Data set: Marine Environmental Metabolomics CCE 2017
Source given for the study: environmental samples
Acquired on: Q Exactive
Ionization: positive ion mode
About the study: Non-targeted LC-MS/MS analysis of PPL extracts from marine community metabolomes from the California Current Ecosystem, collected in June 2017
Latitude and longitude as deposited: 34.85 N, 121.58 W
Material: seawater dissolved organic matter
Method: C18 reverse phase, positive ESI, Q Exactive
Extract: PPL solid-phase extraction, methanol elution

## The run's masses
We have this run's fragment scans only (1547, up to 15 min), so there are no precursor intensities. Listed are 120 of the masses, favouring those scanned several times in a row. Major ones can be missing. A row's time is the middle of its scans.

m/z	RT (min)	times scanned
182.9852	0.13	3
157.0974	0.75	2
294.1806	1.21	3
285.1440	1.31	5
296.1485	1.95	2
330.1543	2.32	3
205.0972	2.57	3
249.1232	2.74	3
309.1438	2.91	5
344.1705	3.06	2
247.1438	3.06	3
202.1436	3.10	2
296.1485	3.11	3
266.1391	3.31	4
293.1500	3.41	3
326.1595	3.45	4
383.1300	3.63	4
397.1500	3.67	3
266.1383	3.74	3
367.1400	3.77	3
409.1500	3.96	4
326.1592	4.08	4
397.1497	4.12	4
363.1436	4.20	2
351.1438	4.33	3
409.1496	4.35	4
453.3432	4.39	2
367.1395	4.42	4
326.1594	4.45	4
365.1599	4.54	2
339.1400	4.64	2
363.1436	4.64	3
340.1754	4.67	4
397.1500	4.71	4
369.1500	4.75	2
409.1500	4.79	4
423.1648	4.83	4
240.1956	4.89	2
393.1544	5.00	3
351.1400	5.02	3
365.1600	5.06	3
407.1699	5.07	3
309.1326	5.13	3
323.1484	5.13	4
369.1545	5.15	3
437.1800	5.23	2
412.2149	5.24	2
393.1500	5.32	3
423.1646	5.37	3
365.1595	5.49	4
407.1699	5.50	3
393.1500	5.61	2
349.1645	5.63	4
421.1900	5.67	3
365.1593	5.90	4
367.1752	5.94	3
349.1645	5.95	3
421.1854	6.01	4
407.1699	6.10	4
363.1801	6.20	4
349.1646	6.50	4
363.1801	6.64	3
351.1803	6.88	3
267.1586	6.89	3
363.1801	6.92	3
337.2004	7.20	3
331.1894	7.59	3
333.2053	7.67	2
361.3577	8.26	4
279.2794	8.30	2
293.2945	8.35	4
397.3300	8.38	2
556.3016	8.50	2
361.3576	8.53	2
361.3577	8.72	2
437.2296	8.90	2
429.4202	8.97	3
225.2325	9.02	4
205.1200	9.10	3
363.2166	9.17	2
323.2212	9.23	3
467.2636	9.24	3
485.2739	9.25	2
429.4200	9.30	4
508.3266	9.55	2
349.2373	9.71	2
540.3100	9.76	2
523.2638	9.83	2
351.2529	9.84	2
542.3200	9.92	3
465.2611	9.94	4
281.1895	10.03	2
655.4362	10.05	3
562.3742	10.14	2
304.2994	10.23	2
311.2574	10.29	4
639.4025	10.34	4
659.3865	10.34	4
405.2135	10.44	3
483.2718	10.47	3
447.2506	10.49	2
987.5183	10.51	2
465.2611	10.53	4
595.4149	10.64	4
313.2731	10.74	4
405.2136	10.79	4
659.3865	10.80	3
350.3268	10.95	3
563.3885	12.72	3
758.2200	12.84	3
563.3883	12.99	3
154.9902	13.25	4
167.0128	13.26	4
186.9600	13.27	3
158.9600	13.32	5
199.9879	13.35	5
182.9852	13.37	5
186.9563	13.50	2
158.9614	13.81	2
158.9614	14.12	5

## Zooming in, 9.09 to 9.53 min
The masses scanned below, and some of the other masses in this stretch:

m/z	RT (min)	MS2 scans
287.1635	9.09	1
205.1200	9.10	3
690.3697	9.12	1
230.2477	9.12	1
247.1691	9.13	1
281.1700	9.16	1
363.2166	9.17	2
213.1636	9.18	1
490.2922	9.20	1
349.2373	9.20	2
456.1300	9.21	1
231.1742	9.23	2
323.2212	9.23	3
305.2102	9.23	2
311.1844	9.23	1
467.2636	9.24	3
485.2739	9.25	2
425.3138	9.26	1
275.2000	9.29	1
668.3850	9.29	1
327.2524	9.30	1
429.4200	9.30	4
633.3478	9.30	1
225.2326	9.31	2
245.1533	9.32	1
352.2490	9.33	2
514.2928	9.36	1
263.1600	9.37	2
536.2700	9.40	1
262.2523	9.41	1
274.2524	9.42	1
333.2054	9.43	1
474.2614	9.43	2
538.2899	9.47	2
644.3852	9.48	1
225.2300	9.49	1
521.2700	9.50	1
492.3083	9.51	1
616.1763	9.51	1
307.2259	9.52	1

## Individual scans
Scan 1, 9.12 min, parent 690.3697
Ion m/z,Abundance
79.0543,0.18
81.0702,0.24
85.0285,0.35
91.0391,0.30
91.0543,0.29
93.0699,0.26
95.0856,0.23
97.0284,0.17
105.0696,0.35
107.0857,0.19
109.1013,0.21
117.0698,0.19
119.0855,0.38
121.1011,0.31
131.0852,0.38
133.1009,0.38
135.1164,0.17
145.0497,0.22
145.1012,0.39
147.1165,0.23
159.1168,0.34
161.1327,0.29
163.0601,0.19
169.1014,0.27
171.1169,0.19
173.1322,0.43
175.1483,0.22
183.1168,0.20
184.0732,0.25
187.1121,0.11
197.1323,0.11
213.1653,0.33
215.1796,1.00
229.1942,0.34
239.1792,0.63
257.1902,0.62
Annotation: Best ion formula, uncertain: C33H56NO14+.
Fragment ions: 79.0543 C6H7+; 81.0702 C6H9+; 85.0285 C4H5O2+; 91.0391 C3H7O3+; 91.0543 C7H7+; 93.0699 C7H9+; 95.0856 C7H11+; 97.0284 C5H5O2+; 105.0696 C8H9+; 107.0857 C8H11+; 109.1013 C8H13+; 117.0698 C9H9+; 119.0855 C9H11+; 121.1011 C9H13+; 131.0852 C10H11+; 135.1164 C10H15+; 145.0497 C6H9O4+; 147.1165 C11H15+; 159.1168 C12H15+; 161.1327 C12H17+; 163.0601 C6H11O5+; 169.1014 C13H13+; 171.1169 C13H15+; 173.1322 C13H17+; 175.1483 C13H19+; 183.1168 C14H15+; 187.1121 C13H15O+; 197.1323 C15H17+; 215.1796 C16H23+; 229.1942 C17H25+; 239.1792 C18H23+; 257.1902 C18H25O+

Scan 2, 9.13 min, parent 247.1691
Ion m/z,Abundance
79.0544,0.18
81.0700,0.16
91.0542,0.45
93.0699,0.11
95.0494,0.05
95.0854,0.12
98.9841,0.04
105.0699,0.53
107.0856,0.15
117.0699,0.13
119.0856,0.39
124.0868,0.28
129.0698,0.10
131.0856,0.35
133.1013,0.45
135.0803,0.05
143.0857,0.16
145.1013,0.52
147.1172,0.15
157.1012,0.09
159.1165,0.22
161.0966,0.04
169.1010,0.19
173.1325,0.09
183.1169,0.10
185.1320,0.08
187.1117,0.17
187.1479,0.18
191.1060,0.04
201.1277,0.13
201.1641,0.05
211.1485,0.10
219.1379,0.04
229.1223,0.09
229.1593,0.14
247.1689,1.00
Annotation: Ion formula C16H23O2+; adduct and structure open.
Fragment ions: 79.0544 C6H7+; 81.0700 C6H9+; 91.0542 C7H7+; 93.0699 C7H9+; 95.0494 C6H7O+; 95.0854 C7H11+; 105.0699 C8H9+; 107.0856 C8H11+; 117.0699 C9H9+; 119.0856 C9H11+; 129.0698 C10H9+; 131.0856 C10H11+; 135.0803 C9H11O+; 143.0857 C11H11+; 147.1172 C11H15+; 157.1012 C12H13+ loss of C4H10O2; 159.1165 C12H15+ loss of C4H8O2; 161.0966 C11H13O+ loss of C5H10O; 169.1010 C13H13+; 173.1325 C13H17+ loss of C3H6O2; 183.1169 C14H15+; 185.1320 C14H17+ loss of C2H6O2; 187.1117 C13H15O+ loss of C3H8O; 187.1479 C14H19+ loss of C2H4O2; 191.1060 C12H15O2+ loss of C4H8; 201.1277 C14H17O+ loss of C2H6O; 201.1641 C15H21+ loss of CH2O2; 211.1485 C16H19+ loss of 2 H2O; 219.1379 C14H19O2+ loss of C2H4; 229.1593 C16H21O+ loss of H2O; 247.1689 C16H23O2+ precursor

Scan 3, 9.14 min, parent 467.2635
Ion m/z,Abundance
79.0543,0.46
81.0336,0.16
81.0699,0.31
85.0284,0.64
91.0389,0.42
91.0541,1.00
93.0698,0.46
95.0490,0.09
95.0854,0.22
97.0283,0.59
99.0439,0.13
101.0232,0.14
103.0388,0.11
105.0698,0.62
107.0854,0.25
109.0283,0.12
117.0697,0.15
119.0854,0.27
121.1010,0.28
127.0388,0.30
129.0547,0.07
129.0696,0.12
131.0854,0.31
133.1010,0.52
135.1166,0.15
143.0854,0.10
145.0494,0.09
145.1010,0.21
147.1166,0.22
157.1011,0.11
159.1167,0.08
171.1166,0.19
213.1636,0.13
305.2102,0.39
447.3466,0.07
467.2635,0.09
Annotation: Probably MGMG 16:4, C25H40O9, as [M+H-H2O]+.
Fragment ions: 79.0543 C6H7+; 81.0336 C5H5O+; 81.0699 C6H9+; 85.0284 C4H5O2+; 91.0389 C3H7O3+; 91.0541 C7H7+; 93.0698 C7H9+; 95.0490 C6H7O+; 95.0854 C7H11+; 97.0283 C5H5O2+; 99.0439 C5H7O2+; 101.0232 C4H5O3+; 103.0388 C4H7O3+; 105.0698 C8H9+; 107.0854 C8H11+; 109.0283 C6H5O2+; 117.0697 C9H9+; 119.0854 C9H11+; 121.1010 C9H13+; 127.0388 C6H7O3+; 129.0547 C6H9O3+; 129.0696 C10H9+; 131.0854 C10H11+; 135.1166 C10H15+; 143.0854 C11H11+; 145.0494 C6H9O4+; 147.1166 C11H15+; 157.1011 C12H13+; 159.1167 C12H15+; 171.1166 C13H15+; 213.1636 C16H21+; 305.2102 C19H29O3+; 467.2635 C25H39O8+ precursor

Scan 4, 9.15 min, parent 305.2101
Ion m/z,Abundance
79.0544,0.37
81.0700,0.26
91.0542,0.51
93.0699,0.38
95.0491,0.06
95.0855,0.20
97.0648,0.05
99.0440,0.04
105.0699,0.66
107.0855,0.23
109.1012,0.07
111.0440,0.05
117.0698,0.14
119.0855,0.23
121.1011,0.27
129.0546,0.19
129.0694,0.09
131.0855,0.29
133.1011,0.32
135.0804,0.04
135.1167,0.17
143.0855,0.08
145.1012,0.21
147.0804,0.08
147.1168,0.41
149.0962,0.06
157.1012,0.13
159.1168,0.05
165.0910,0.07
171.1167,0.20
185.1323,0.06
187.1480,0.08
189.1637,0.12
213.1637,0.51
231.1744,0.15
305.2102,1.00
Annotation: A weak lead: MG 16:4, C19H30O4, [M+H-H2O]+.
Fragment ions: 79.0544 C6H7+; 81.0700 C6H9+; 91.0542 C7H7+; 93.0699 C7H9+; 95.0491 C6H7O+; 95.0855 C7H11+; 97.0648 C6H9O+; 99.0440 C5H7O2+; 105.0699 C8H9+; 107.0855 C8H11+; 109.1012 C8H13+; 111.0440 C6H7O2+; 117.0698 C9H9+; 119.0855 C9H11+; 121.1011 C9H13+; 129.0546 C6H9O3+; 129.0694 C10H9+; 131.0855 C10H11+; 135.0804 C9H11O+; 135.1167 C10H15+; 143.0855 C11H11+; 147.0804 C10H11O+; 147.1168 C11H15+; 149.0962 C10H13O+; 157.1012 C12H13+; 159.1168 C12H15+; 165.0910 C10H13O2+; 171.1167 C13H15+; 185.1323 C14H17+; 187.1480 C14H19+; 189.1637 C14H21+; 213.1637 C16H21+ loss of C3H8O3; 231.1744 C16H23O+ loss of C3H6O2; 305.2102 C19H29O3+ precursor

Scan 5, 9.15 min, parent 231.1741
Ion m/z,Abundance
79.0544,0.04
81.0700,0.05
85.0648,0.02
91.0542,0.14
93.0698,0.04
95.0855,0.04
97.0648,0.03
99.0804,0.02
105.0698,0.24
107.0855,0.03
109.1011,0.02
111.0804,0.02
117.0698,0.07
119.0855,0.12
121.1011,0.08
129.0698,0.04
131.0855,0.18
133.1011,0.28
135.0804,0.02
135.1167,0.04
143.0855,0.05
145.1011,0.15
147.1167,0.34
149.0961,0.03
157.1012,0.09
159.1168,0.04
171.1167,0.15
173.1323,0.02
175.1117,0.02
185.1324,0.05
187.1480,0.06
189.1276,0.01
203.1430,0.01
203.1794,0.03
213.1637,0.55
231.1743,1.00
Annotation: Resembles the [M+H-2H2O]+ spectrum of 5-hydroxyculmorin (CC1(C)C(O)CCC2(C)C3C(O)CC2(C)C(O)C31, m/z 219.1743); the precursor differs by +C. 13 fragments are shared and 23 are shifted. That gives C16H23O+. Treat the relationship as a lead only.
Fragment ions: 79.0544 C6H7+; 81.0700 C6H9+; 85.0648 C5H9O+; 91.0542 C7H7+; 93.0698 C7H9+; 95.0855 C7H11+; 97.0648 C6H9O+; 99.0804 C6H11O+; 105.0698 C8H9+; 107.0855 C8H11+; 109.1011 C8H13+; 111.0804 C7H11O+; 117.0698 C9H9+; 119.0855 C9H11+; 121.1011 C9H13+; 129.0698 C10H9+; 131.0855 C10H11+; 135.0804 C9H11O+ loss of C7H12; 135.1167 C10H15+ loss of C6H8O; 143.0855 C11H11+ loss of C5H12O; 147.1167 C11H15+ loss of C5H8O; 149.0961 C10H13O+ loss of C6H10; 157.1012 C12H13+ loss of C4H10O; 159.1168 C12H15+ loss of C4H8O; 171.1167 C13H15+ loss of C3H8O; 173.1323 C13H17+ loss of C3H6O; 175.1117 C12H15O+ loss of C4H8; 185.1324 C14H17+ loss of C2H6O; 187.1480 C14H19+ loss of C2H4O; 189.1276 C13H17O+ loss of C3H6; 203.1794 C15H23+ loss of CO; 213.1637 C16H21+ loss of H2O; 231.1743 C16H23O+ precursor

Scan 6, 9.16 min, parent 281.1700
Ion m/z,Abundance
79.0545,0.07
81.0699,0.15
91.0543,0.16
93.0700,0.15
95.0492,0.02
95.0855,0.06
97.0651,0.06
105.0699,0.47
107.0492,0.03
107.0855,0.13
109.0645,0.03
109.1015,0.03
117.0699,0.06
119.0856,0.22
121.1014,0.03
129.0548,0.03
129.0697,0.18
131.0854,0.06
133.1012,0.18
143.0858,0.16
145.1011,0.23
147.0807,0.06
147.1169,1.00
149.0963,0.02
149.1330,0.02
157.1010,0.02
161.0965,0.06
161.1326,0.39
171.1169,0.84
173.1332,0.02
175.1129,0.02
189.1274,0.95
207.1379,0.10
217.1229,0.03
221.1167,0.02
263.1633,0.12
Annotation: Small ions: 161.1326 C12H17+, 147.1169 C11H15+, 131.0854 C10H11+, 119.0856 C9H11+, 117.0699 C9H9+, 107.0855 C8H11+, 105.0699 C8H9+, 97.0651 C6H9O+, 95.0855 C7H11+, 93.0700 C7H9+, 91.0543 C7H7+, 81.0699 C6H9+, 79.0545 C6H7+. Often a marker: 91.0543 (benzyl or tropylium); isomers are possible.

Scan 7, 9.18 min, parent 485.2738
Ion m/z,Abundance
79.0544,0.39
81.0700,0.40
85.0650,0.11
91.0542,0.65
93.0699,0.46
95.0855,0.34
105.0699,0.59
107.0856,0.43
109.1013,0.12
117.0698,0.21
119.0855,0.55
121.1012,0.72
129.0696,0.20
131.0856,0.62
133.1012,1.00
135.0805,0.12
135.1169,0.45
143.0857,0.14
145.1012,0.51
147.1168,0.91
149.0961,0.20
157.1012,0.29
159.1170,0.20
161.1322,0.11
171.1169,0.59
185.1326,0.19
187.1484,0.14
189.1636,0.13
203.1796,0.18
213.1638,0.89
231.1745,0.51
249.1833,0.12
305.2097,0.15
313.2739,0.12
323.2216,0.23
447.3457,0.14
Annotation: Elutes with scan 3, and together they fit one molecule, C25H40O9, as [M+H-H2O]+ there and [M+H]+ here. A weak lead: MGMG 16:4, C25H40O9, [M+H]+.
Fragment ions: 79.0544 C6H7+; 81.0700 C6H9+; 85.0650 C5H9O+; 91.0542 C7H7+; 93.0699 C7H9+; 95.0855 C7H11+; 105.0699 C8H9+; 107.0856 C8H11+; 109.1013 C8H13+; 117.0698 C9H9+; 119.0855 C9H11+; 121.1012 C9H13+; 129.0696 C10H9+; 131.0856 C10H11+; 135.0805 C9H11O+; 135.1169 C10H15+; 143.0857 C11H11+; 147.1168 C11H15+; 149.0961 C10H13O+; 157.1012 C12H13+; 159.1170 C12H15+; 161.1322 C12H17+; 171.1169 C13H15+; 185.1326 C14H17+; 187.1484 C14H19+; 189.1636 C14H21+; 203.1796 C15H23+; 213.1638 C16H21+; 231.1745 C16H23O+; 313.2739 C19H37O3+; 323.2216 C19H31O4+

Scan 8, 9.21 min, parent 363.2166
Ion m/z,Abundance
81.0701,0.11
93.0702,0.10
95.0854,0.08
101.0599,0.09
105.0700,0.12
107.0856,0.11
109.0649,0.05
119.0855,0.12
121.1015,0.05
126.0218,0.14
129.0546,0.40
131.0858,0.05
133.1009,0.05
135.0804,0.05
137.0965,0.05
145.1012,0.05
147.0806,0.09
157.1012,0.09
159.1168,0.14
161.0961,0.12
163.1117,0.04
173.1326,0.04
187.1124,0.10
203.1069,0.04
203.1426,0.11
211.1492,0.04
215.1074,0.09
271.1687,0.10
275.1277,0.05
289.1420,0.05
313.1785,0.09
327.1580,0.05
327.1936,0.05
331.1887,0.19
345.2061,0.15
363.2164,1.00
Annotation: Likely formula C21H30O5 ([M+H]+, ion C21H31O5+).
Fragment ions: 81.0701 C6H9+; 93.0702 C7H9+; 95.0854 C7H11+; 101.0599 C5H9O2+; 105.0700 C8H9+; 107.0856 C8H11+; 109.0649 C7H9O+; 119.0855 C9H11+; 121.1015 C9H13+; 129.0546 C6H9O3+; 131.0858 C10H11+; 135.0804 C9H11O+; 137.0965 C9H13O+; 147.0806 C10H11O+; 157.1012 C12H13+; 159.1168 C12H15+; 161.0961 C11H13O+; 163.1117 C11H15O+; 173.1326 C13H17+; 187.1124 C13H15O+; 203.1069 C13H15O2+; 203.1426 C14H19O+; 211.1492 C16H19+; 215.1074 C14H15O2+; 271.1687 C18H23O2+ loss of C3H8O3; 275.1277 C16H19O4+ loss of C5H12O; 313.1785 C20H25O3+; 345.2061 C21H29O4+ loss of H2O; 363.2164 C21H31O5+ precursor

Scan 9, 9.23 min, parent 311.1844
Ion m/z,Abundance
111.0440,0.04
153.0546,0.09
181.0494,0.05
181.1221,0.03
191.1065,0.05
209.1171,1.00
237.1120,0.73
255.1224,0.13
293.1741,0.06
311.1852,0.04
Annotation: Likely formula C17H26O5 ([M+H]+, ion C17H27O5+).
Fragment ions: 111.0440 C6H7O2+; 153.0546 C8H9O3+; 181.0494 C9H9O4+; 191.1065 C12H15O2+; 209.1171 C12H17O3+; 237.1120 C13H17O4+ loss of C4H10O; 255.1224 C13H19O5+ loss of C4H8; 293.1741 C17H25O4+ loss of H2O; 311.1852 C17H27O5+ precursor

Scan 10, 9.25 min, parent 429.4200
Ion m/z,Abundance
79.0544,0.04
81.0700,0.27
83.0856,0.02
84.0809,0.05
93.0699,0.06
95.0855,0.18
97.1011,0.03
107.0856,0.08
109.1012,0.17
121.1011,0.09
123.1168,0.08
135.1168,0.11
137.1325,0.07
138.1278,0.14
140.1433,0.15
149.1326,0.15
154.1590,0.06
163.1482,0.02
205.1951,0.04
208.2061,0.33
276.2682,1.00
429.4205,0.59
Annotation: [M+H]+ of C29H52N2; a weak lead is CC(C)=CCNCCCCN(CC=C(C)C)CC1C(C)=CCC2C(C)(C)CCCC12C or something close to it.
Fragment ions: 79.0544 C6H7+; 81.0700 C6H9+; 84.0809 C5H10N+; 93.0699 C7H9+; 95.0855 C7H11+; 107.0856 C8H11+; 109.1012 C8H13+; 121.1011 C9H13+; 123.1168 C9H15+; 135.1168 C10H15+; 137.1325 C10H17+; 138.1278 C9H16N+; 140.1433 C9H18N+; 149.1326 C11H17+; 154.1590 C10H20N+; 205.1951 C15H25+; 208.2061 C14H26N+; 276.2682 C19H34N+; 429.4205 C29H53N2+ precursor
Chance of each structure for C29H52N2 [M+H]+: CC(C)=CCNCCCCN(CC=C(C)C)CC1C(C)=CCC2C(C)(C)CCCC12C, p=0.19; CC(C)=CCCC(C)=CCCC(C)=CCNCCCCNCC=C(C)CCC=C(C)C (in silico), p=0.10; none of these, p=0.71

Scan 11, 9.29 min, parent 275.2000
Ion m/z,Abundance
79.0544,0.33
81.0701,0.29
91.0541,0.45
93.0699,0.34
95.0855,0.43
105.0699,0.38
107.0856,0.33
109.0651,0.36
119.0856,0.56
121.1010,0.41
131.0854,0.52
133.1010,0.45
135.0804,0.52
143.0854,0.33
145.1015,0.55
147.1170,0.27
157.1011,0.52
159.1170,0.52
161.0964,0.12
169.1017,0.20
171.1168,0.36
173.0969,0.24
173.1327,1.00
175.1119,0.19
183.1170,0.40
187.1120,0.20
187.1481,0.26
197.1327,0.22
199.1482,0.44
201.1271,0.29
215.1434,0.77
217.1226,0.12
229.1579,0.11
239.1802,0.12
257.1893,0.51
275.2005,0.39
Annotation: Ion formula C18H27O2+; adduct and structure open.
Fragment ions: 79.0544 C6H7+; 81.0701 C6H9+; 91.0541 C7H7+; 93.0699 C7H9+; 95.0855 C7H11+; 105.0699 C8H9+; 107.0856 C8H11+; 109.0651 C7H9O+; 119.0856 C9H11+; 121.1010 C9H13+; 131.0854 C10H11+; 135.0804 C9H11O+; 143.0854 C11H11+; 147.1170 C11H15+; 157.1011 C12H13+; 159.1170 C12H15+; 161.0964 C11H13O+; 171.1168 C13H15+; 173.0969 C12H13O+; 173.1327 C13H17+; 175.1119 C12H15O+; 187.1120 C13H15O+ loss of C5H12O; 187.1481 C14H19+ loss of C4H8O2; 197.1327 C15H17+; 199.1482 C15H19+ loss of C3H8O2; 201.1271 C14H17O+ loss of C4H10O; 215.1434 C15H19O+ loss of C3H8O; 217.1226 C14H17O2+ loss of C4H10; 229.1579 C16H21O+ loss of C2H6O; 239.1802 C18H23+ loss of 2 H2O; 257.1893 C18H25O+ loss of H2O; 275.2005 C18H27O2+ precursor

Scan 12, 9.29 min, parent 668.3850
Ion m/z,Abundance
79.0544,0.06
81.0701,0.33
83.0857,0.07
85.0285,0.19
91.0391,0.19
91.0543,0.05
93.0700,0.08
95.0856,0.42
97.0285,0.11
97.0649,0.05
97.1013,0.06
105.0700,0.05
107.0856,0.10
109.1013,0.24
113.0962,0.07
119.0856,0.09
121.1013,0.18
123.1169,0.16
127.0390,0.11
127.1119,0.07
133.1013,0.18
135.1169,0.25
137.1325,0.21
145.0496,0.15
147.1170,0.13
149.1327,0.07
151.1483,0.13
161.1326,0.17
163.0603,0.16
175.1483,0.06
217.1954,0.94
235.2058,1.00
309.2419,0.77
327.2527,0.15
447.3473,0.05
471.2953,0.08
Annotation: Best ion formula, uncertain: C31H58NO14+.
Fragment ions: 79.0544 C6H7+; 81.0701 C6H9+; 83.0857 C6H11+; 85.0285 C4H5O2+; 91.0391 C3H7O3+; 91.0543 C7H7+; 93.0700 C7H9+; 95.0856 C7H11+; 97.0285 C5H5O2+; 97.0649 C6H9O+; 97.1013 C7H13+; 105.0700 C8H9+; 107.0856 C8H11+; 109.1013 C8H13+; 113.0962 C7H13O+; 119.0856 C9H11+; 121.1013 C9H13+; 123.1169 C9H15+; 127.0390 C6H7O3+; 127.1119 C8H15O+; 135.1169 C10H15+; 137.1325 C10H17+; 145.0496 C6H9O4+; 147.1170 C11H15+; 149.1327 C11H17+; 151.1483 C11H19+; 161.1326 C12H17+; 163.0603 C6H11O5+; 175.1483 C13H19+; 217.1954 C16H25+; 235.2058 C16H27O+; 309.2419 C19H33O3+; 327.2527 C19H35O4+; 447.3473 C28H47O4+; 471.2953 C25H43O8+

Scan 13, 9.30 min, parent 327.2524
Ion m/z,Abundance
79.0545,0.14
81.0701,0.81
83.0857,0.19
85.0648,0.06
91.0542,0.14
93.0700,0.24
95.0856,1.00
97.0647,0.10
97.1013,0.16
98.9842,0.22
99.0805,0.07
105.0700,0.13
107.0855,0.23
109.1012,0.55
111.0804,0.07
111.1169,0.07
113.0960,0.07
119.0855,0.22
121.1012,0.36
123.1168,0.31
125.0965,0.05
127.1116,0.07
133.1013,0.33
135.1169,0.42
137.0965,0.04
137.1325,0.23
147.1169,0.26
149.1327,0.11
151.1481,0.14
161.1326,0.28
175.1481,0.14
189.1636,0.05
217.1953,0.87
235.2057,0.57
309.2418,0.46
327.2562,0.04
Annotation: Ion formula C19H35O4+; adduct and structure open.
Fragment ions: 79.0545 C6H7+; 81.0701 C6H9+; 83.0857 C6H11+; 85.0648 C5H9O+; 91.0542 C7H7+; 93.0700 C7H9+; 95.0856 C7H11+; 97.0647 C6H9O+; 97.1013 C7H13+; 99.0805 C6H11O+; 105.0700 C8H9+; 107.0855 C8H11+; 109.1012 C8H13+; 111.0804 C7H11O+; 111.1169 C8H15+; 113.0960 C7H13O+; 119.0855 C9H11+; 121.1012 C9H13+; 123.1168 C9H15+; 125.0965 C8H13O+; 127.1116 C8H15O+; 135.1169 C10H15+; 137.0965 C9H13O+; 137.1325 C10H17+; 147.1169 C11H15+; 149.1327 C11H17+; 151.1481 C11H19+; 161.1326 C12H17+; 175.1481 C13H19+; 217.1953 C16H25+; 235.2057 C16H27O+ loss of C3H8O3; 309.2418 C19H33O3+ loss of H2O; 327.2562 C19H35O4+ precursor

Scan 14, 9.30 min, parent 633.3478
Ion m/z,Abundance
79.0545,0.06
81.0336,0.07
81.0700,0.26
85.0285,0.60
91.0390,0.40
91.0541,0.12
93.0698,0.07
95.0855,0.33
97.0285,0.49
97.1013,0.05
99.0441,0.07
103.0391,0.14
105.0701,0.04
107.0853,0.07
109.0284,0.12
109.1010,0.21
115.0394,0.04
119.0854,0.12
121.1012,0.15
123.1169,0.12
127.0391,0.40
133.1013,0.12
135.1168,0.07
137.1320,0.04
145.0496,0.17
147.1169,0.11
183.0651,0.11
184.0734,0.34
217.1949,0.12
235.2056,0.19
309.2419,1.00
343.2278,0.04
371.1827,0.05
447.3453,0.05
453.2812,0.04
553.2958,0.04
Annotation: Tentative formulas, best first: C31H53O13+, score 0.69. If C31H53O13+: fragments: 447.3453 C28H47O4+, 343.2278 C22H31O3+, 309.2419 C19H33O3+, 235.2056 C16H27O+, 217.1949 C16H25+, 183.0651 C9H11O4+, 147.1169 C11H15+, 145.0496 C6H9O4+, 137.1320 C10H17+, 135.1168 C10H15+, 127.0391 C6H7O3+, 123.1169 C9H15+, 121.1012 C9H13+, 119.0854 C9H11+, 115.0394 C5H7O3+, 109.1010 C8H13+, 109.0284 C6H5O2+, 107.0853 C8H11+, 105.0701 C8H9+, 103.0391 C4H7O3+, 99.0441 C5H7O2+, 97.1013 C7H13+, 97.0285 C5H5O2+, 95.0855 C7H11+, 93.0698 C7H9+, 91.0541 C7H7+, 91.0390 C3H7O3+, 85.0285 C4H5O2+, 81.0700 C6H9+, 81.0336 C5H5O+, 79.0545 C6H7+. Losses from the precursor: C12H20O10 to 309.2419.

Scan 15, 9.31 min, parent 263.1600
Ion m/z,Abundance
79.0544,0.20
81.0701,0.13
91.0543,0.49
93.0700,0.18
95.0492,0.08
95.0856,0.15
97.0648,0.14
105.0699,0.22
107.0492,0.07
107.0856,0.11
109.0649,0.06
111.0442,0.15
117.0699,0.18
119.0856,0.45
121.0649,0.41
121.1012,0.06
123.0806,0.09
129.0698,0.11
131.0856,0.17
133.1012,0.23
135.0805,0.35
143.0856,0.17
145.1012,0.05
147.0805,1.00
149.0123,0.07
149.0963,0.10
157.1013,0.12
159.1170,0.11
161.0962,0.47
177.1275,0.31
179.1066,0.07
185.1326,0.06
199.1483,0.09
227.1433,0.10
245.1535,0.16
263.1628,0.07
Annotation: Tentative formulas, best first: C11H23N2O5+, score 0.34. Small ions: 123.0806 C8H11O+, 121.1012 C9H13+, 111.0442 C6H7O2+, 109.0649 C7H9O+, 107.0856 C8H11+, 97.0648 C6H9O+, 95.0856 C7H11+, 95.0492 C6H7O+, 93.0700 C7H9+, 81.0701 C6H9+, 79.0544 C6H7+.

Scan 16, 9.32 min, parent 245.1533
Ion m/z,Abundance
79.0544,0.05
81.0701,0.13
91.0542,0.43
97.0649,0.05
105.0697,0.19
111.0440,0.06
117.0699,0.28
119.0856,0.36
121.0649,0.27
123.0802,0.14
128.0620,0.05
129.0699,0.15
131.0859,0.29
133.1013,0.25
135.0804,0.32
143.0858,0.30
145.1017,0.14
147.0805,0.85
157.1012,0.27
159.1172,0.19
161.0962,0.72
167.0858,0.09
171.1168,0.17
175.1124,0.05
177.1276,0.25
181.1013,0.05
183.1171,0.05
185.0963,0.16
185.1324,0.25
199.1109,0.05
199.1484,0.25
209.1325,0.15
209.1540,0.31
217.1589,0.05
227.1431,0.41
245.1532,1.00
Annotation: Ion formula C16H21O2+; adduct and structure open.
Fragment ions: 79.0544 C6H7+; 81.0701 C6H9+; 91.0542 C7H7+; 97.0649 C6H9O+; 105.0697 C8H9+; 111.0440 C6H7O2+; 117.0699 C9H9+; 119.0856 C9H11+; 121.0649 C8H9O+; 123.0802 C8H11O+; 129.0699 C10H9+; 131.0859 C10H11+; 135.0804 C9H11O+; 143.0858 C11H11+; 147.0805 C10H11O+ loss of C6H10O; 157.1012 C12H13+ loss of C4H8O2; 159.1172 C12H15+ loss of C4H6O2; 161.0962 C11H13O+ loss of C5H8O; 167.0858 C13H11+; 171.1168 C13H15+ loss of C3H6O2; 175.1124 C12H15O+ loss of C4H6O; 177.1276 C12H17O+ loss of C4H4O; 181.1013 C14H13+; 183.1171 C14H15+ loss of C2H6O2; 185.0963 C13H13O+ loss of C3H8O; 185.1324 C14H17+ loss of C2H4O2; 199.1109 C14H15O+ loss of C2H6O; 199.1484 C15H19+ loss of CH2O2; 209.1325 C16H17+ loss of 2 H2O; 217.1589 C15H21O+ loss of CO; 227.1431 C16H19O+ loss of H2O; 245.1532 C16H21O2+ precursor

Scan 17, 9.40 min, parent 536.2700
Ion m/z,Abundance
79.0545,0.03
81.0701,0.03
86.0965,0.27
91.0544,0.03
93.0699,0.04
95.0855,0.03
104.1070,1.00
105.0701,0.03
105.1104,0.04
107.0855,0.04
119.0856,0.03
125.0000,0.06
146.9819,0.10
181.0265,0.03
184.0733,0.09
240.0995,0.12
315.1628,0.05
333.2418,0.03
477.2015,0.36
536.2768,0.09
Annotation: Small ions: 104.1070 C5H14NO+, 86.0965 C5H12N+. Often a marker: 104.1070 (choline); isomers are possible.

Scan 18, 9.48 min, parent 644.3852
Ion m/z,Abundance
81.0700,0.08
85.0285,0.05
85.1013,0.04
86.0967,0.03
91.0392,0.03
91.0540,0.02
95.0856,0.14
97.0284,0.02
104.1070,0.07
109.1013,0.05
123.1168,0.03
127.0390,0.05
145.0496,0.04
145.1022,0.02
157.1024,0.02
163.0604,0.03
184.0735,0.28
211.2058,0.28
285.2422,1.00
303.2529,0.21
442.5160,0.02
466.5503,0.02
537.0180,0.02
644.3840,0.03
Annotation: Best ion formula, uncertain: C29H58NO14+.
Fragment ions: 81.0700 C6H9+; 85.0285 C4H5O2+; 95.0856 C7H11+; 109.1013 C8H13+; 127.0390 C6H7O3+; 211.2058 C14H27O+; 285.2422 C17H33O3+; 303.2529 C17H35O4+; 644.3840 C29H58NO14+ precursor

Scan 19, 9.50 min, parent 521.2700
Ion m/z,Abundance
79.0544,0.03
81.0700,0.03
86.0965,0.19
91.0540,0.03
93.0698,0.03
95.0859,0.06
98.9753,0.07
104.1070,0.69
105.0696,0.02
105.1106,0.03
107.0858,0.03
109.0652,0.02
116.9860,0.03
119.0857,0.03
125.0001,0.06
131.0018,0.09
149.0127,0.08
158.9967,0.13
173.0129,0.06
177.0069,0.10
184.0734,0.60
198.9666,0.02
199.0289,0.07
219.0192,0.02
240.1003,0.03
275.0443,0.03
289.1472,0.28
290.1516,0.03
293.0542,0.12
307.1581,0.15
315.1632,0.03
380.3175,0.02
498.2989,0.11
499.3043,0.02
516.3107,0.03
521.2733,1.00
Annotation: Small ions: 104.1070 C5H14NO+, 95.0859 C7H11+, 86.0965 C5H12N+. Often a marker: 104.1070 (choline); isomers are possible.

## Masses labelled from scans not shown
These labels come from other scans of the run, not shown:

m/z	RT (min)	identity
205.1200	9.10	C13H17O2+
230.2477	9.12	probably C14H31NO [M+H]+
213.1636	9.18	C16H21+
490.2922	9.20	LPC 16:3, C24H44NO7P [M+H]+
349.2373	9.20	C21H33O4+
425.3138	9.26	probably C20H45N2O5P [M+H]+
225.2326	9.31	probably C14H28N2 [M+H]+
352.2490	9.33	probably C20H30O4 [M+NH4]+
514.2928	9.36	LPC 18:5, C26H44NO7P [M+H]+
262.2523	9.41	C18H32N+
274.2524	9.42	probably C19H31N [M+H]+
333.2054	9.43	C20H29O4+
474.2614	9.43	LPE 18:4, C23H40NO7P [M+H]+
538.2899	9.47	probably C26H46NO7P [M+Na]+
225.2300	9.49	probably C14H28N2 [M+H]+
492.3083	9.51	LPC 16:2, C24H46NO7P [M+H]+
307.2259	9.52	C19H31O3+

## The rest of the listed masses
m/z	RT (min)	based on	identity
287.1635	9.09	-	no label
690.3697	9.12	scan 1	tentatively C33H56NO14+
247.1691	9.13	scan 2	C16H23O2+
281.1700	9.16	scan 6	no label
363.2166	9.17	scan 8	probably C21H30O5 [M+H]+
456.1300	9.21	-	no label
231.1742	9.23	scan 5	C16H23O+
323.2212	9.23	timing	probably [M+H]+ of the molecule that gives 305.2102 (tentatively MG 16:4)
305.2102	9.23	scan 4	tentatively MG 16:4, C19H30O4 [M+H-H2O]+
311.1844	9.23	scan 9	probably C17H26O5 [M+H]+
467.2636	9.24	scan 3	likely MGMG 16:4, C25H40O9 [M+H-H2O]+
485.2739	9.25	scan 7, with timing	probably [M+H]+ of the molecule that gives 467.2636 (likely MGMG 16:4)
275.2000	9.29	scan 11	C18H27O2+
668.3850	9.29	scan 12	tentatively C31H58NO14+
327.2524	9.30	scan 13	C19H35O4+
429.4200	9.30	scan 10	tentatively CC(C)=CCNCCCCN(CC=C(C)C)CC1C(C)=CCC2C(C)(C)CCCC12C or an isomer, C29H52N2 [M+H]+
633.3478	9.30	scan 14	no label
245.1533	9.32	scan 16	C16H21O2+
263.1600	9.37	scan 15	no label
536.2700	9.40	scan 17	no label
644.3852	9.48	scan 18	tentatively C29H58NO14+
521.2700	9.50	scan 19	no label
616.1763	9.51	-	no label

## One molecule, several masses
- At 9.23 min, 2 masses probably come from one molecule, tentatively MG 16:4 (C19H30O4): 305.2102 [M+H-H2O]+ and 323.2212 [M+H]+.
- At 9.24 min, 2 masses probably come from one molecule, likely MGMG 16:4 (C25H40O9): 467.2636 [M+H-H2O]+ and 485.2739 [M+H]+.